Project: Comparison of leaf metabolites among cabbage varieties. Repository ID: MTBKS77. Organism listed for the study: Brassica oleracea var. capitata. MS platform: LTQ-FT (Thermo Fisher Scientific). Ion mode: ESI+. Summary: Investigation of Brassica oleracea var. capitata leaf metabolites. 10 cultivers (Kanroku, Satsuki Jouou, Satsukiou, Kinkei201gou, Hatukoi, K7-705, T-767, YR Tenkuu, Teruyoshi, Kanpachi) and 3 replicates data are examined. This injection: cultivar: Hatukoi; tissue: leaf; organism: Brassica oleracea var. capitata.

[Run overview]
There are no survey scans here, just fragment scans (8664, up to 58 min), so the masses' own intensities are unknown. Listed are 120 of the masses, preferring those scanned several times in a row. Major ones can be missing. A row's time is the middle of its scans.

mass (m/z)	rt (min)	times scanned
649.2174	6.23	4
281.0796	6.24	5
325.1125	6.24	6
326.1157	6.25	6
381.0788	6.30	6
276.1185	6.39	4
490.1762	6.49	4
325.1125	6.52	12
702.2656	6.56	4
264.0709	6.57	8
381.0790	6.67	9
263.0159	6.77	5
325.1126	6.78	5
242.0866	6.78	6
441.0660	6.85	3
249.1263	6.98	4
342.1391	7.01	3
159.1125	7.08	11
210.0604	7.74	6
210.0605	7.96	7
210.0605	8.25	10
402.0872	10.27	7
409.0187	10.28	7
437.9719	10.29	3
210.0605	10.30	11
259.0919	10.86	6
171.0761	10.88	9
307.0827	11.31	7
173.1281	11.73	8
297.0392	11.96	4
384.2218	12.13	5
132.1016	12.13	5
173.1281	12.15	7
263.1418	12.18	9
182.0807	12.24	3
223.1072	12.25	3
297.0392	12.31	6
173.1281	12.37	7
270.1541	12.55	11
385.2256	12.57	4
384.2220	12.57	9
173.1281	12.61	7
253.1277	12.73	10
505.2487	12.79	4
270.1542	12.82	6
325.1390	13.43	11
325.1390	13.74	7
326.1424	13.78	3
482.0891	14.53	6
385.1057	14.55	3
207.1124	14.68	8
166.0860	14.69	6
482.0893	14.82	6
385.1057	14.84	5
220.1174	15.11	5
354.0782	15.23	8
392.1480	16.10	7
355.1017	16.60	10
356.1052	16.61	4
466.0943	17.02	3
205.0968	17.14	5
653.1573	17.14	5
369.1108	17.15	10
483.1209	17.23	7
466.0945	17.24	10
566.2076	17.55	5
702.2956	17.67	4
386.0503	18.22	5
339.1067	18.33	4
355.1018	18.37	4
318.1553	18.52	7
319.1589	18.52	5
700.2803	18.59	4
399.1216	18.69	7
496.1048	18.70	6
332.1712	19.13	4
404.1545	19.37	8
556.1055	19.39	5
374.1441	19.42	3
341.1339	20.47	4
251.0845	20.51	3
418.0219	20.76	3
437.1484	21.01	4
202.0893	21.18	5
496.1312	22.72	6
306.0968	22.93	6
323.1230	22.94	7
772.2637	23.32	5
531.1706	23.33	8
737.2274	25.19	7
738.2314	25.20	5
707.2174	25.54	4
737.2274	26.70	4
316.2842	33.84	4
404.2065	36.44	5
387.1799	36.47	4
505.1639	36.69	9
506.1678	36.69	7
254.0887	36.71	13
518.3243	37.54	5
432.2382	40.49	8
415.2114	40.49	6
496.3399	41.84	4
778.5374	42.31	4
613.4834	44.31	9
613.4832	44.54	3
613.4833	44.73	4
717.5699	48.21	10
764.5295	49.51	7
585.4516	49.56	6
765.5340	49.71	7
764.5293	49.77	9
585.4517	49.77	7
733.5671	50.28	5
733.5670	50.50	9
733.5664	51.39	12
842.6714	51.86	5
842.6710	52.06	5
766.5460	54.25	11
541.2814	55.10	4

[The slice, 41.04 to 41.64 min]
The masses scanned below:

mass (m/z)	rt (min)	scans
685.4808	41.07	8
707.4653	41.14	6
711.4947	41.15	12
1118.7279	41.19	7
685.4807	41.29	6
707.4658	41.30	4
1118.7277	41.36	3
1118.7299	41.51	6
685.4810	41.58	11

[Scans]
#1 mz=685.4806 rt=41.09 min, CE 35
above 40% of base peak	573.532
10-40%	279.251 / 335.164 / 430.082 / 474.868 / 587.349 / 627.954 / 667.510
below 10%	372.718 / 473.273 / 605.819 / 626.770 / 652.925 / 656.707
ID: Tentative composition C38H70O8P+. This scan alone may not settle the call. Some main peaks are unassigned, so the spectrum may be mixed.

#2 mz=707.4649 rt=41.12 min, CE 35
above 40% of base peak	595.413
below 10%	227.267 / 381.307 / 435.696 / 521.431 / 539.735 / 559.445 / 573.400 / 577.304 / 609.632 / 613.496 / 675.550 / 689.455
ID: Tentatively the lipid PA 35:3 (C38H69O8P, [M+Na]+). Another ion of the same compound would help confirm this. (p = 0.68)

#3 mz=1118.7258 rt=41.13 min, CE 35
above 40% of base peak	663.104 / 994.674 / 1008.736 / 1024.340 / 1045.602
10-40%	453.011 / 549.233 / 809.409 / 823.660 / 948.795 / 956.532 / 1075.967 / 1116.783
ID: Tentative composition C60H96N9O11+. Another ion of the same compound would help confirm this. Some main peaks are unassigned, so the spectrum may be mixed.

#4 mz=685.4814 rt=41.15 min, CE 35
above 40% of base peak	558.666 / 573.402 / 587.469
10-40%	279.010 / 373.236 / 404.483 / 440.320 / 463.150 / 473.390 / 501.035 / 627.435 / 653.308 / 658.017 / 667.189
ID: Tentatively the lipid PA 35:3 (C38H69O8P, [M+H]+). This scan alone may not settle the call. (p = 0.69).
Peaks:
627.435 C35H64O7P+ loss of C3H6O
587.469 C37H63O5+
573.402 C35H58O4P+

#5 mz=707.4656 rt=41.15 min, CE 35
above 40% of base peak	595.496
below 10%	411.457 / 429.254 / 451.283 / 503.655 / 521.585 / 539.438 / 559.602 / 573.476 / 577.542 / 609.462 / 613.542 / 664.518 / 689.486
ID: Tentative composition C38H69NaO8P+. Another ion of the same compound would help confirm this.

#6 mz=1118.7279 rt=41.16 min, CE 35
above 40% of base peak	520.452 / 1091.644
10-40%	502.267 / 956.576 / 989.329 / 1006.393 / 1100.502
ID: Tentative composition C60H96N9O11+. Another ion of the same compound would help confirm this. Some main peaks are unassigned, so the spectrum may be mixed.

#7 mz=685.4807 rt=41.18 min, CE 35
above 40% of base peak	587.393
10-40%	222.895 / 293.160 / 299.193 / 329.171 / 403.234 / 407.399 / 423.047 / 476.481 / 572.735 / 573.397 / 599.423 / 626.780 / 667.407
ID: Tentative composition C38H70O8P+. This scan alone may not settle the call. Some main peaks are unassigned, so the spectrum may be mixed.

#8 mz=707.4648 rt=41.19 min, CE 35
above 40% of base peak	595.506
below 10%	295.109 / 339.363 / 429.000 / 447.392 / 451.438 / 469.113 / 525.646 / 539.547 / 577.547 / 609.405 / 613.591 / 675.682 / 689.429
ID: Tentative composition C38H69NaO8P+. Another ion of the same compound would help confirm this. Some main peaks are unassigned, so the spectrum may be mixed.

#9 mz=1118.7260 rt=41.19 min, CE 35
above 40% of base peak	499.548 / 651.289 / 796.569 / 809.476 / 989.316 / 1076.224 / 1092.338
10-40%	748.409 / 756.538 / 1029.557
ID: Tentative composition C60H96N9O11+. Another ion of the same compound would help confirm this.

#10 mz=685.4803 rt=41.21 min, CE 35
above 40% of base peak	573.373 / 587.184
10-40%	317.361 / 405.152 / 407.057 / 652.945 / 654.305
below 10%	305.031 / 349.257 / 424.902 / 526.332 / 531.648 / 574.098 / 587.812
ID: Tentative composition C38H70O8P+. This scan alone may not settle the call. Some main peaks are unassigned, so the spectrum may be mixed.

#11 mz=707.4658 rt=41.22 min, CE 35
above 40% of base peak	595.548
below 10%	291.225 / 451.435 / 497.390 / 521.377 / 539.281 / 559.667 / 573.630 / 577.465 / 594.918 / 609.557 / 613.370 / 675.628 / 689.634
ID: Tentative composition C38H69NaO8P+. Another ion of the same compound would help confirm this. Some main peaks are unassigned, so the spectrum may be mixed.

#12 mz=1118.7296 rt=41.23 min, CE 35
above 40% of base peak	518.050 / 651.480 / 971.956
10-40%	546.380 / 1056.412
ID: Tentative composition C60H96N9O11+. Another ion of the same compound would help confirm this. Some main peaks are unassigned, so the spectrum may be mixed.

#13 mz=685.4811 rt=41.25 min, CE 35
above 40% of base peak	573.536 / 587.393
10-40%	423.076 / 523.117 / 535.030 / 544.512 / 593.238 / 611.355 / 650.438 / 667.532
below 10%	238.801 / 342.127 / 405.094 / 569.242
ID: Tentative composition C38H70O8P+. This scan alone may not settle the call. Some main peaks are unassigned, so the spectrum may be mixed.

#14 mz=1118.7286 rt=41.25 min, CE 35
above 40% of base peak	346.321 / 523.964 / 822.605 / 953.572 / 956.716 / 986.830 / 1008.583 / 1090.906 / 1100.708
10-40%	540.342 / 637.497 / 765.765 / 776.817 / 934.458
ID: Tentative composition C60H96N9O11+. Another ion of the same compound would help confirm this.

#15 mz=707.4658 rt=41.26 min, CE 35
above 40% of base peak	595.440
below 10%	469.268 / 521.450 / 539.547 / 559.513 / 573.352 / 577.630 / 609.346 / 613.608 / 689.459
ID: Tentatively the lipid PA 35:3 (C38H69O8P, [M+Na]+). Another ion of the same compound would help confirm this. (p = 0.65)

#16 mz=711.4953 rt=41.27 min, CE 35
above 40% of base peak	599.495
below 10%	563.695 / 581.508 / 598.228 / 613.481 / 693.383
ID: Tentative composition C40H72O8P+. (p = 0.55).
Ranked candidates for C40H71O8P [M+H]+:
CCCCCC=CCC=CCCCCCCCC(=O)OCC(COP(=O)(O)OC)OC(=O)CCCCCCCC=CCC=CCCCCC: 0.16
CCC=CCC=CCC=CCCCCCCCC(=O)OC(COC(=O)CCCCCCCC=CCCCCCCCC)COP(=O)(O)OC: 0.06
CCC=CCC=CCC=CCCCCCC(=O)OC(COC(=O)CCCCCCCCCC=CCCCCCCCC)COP(=O)(O)OC: 0.06
CCC=CCC=CCC=CCCCCCCCCCC(=O)OC(COC(=O)CCCCCCCC=CCCCCCC)COP(=O)(O)OC: 0.06
CCCCC=CCCCCCCCC(=O)OCC(COP(=O)(O)OC)OC(=O)CCCCCCCCC=CCC=CCC=CCCCCC: 0.05
other: 0.61

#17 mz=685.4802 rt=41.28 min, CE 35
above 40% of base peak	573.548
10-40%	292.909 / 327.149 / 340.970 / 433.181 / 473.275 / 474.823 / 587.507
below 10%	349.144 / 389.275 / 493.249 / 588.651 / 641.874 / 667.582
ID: Tentative composition C38H70O8P+. This scan alone may not settle the call. Some main peaks are unassigned, so the spectrum may be mixed.

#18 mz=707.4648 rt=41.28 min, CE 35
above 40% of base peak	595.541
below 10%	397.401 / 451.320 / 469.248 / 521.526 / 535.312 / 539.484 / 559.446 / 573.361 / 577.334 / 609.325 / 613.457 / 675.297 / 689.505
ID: Tentative composition C38H69NaO8P+. Another ion of the same compound would help confirm this. Some main peaks are unassigned, so the spectrum may be mixed.

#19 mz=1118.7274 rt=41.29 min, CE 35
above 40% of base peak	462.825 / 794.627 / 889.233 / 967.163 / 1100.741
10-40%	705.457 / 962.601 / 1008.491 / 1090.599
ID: Tentative composition C60H96N9O11+. Another ion of the same compound would help confirm this. Some main peaks are unassigned, so the spectrum may be mixed.

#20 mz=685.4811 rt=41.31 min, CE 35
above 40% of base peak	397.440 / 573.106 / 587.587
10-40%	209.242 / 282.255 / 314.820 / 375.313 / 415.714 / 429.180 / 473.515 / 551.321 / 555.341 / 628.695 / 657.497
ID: Tentative composition C38H70O8P+. This scan alone may not settle the call. Some main peaks are unassigned, so the spectrum may be mixed.

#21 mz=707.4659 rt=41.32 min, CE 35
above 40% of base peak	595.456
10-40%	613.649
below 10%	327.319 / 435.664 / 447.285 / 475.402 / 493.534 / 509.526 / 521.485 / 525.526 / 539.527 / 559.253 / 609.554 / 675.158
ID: Tentative composition C38H69NaO8P+. Another ion of the same compound would help confirm this.

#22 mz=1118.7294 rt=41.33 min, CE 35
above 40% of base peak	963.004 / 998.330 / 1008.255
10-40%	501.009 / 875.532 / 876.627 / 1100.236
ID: Tentative composition C60H96N9O11+. Another ion of the same compound would help confirm this. Some main peaks are unassigned, so the spectrum may be mixed.

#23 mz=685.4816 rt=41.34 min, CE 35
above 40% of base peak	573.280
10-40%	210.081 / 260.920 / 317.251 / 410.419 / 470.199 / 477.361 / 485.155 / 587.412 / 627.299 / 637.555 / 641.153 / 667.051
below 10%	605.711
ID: Tentative composition C38H70O8P+. This scan alone may not settle the call. Some main peaks are unassigned, so the spectrum may be mixed.

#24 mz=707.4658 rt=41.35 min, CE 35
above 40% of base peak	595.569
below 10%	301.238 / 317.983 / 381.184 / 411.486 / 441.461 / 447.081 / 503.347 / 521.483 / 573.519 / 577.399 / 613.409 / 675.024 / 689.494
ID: Tentative composition C38H69NaO8P+. Another ion of the same compound would help confirm this. Some main peaks are unassigned, so the spectrum may be mixed.

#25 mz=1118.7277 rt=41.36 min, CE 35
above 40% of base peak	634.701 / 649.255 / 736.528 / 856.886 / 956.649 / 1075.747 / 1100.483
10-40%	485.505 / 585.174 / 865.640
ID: Tentative composition C60H96N9O11+. Another ion of the same compound would help confirm this. (p = 0.62)

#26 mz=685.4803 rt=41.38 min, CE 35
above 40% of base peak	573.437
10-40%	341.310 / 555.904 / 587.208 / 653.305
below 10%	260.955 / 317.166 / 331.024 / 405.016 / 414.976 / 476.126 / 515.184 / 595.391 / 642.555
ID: Tentative composition C38H70O8P+. This scan alone may not settle the call.

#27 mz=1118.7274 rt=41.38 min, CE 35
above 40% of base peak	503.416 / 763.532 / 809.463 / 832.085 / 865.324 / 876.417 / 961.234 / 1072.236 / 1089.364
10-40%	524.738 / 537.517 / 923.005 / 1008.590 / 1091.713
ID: Tentative composition C60H96N9O11+. Another ion of the same compound would help confirm this. Some main peaks are unassigned, so the spectrum may be mixed.

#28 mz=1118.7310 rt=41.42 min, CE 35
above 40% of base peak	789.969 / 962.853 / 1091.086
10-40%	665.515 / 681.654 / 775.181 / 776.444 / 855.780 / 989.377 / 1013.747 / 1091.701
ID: Tentative composition C60H96N9O11+. Another ion of the same compound would help confirm this. Some main peaks are unassigned, so the spectrum may be mixed.

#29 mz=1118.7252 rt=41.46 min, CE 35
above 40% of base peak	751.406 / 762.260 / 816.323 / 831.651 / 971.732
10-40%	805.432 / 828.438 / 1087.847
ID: Tentative composition C60H96N9O11+. Another ion of the same compound would help confirm this. (p = 0.70).
Peaks:
971.732 C58H95N6O6+

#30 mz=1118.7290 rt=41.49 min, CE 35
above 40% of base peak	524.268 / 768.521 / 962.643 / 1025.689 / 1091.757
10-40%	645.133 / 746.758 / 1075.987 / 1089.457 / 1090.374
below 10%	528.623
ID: Tentative composition C60H96N9O11+. Another ion of the same compound would help confirm this. Some main peaks are unassigned, so the spectrum may be mixed.

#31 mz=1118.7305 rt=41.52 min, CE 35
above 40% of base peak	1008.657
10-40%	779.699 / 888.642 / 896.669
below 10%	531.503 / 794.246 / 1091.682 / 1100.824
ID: Tentative composition C60H96N9O11+. Another ion of the same compound would help confirm this. (p = 0.58)

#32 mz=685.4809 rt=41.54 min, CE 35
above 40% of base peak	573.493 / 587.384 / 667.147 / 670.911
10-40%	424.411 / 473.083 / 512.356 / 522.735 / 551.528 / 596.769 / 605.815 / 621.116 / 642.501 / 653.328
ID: Tentative composition C38H70O8P+. This scan alone may not settle the call. Some main peaks are unassigned, so the spectrum may be mixed.

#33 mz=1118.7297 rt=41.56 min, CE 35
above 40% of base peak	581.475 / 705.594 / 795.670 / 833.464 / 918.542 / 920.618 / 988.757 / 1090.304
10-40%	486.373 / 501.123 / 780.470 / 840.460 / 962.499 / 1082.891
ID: Tentative composition C60H96N9O11+. Another ion of the same compound would help confirm this. (p = 0.66)

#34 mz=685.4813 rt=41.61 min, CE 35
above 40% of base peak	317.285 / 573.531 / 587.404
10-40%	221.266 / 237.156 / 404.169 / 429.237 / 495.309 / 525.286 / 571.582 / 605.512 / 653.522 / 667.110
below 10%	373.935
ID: Tentative composition C38H70O8P+. This scan alone may not settle the call. Some main peaks are unassigned, so the spectrum may be mixed.

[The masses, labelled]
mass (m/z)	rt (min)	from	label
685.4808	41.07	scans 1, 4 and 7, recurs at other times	tentatively PA 35:3, C38H69O8P [M+H]+ (perhaps background, or a peak's tail)
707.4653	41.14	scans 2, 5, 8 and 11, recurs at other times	tentatively PA 35:3, C38H69O8P [M+Na]+ (perhaps background, or a peak's tail)
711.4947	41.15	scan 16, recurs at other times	tentatively C40H72O8P+ (perhaps background, or a peak's tail)
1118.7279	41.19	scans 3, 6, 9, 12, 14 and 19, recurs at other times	tentatively C60H96N9O11+ (the spectrum may be mixed) (perhaps background, or a peak's tail)
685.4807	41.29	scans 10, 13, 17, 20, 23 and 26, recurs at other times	tentatively C38H70O8P+ (the spectrum may be mixed) (perhaps background, or a peak's tail)
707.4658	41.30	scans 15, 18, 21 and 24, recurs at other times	tentatively PA 35:3, C38H69O8P [M+Na]+ (perhaps background, or a peak's tail)
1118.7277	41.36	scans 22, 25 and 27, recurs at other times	tentatively C60H96N9O11+ (the spectrum may be mixed) (perhaps background, or a peak's tail)
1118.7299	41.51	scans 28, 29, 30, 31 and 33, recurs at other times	tentatively C60H96N9O11+ (the spectrum may be mixed) (perhaps background, or a peak's tail)
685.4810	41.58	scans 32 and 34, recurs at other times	tentatively C38H70O8P+ (the spectrum may be mixed) (perhaps background, or a peak's tail)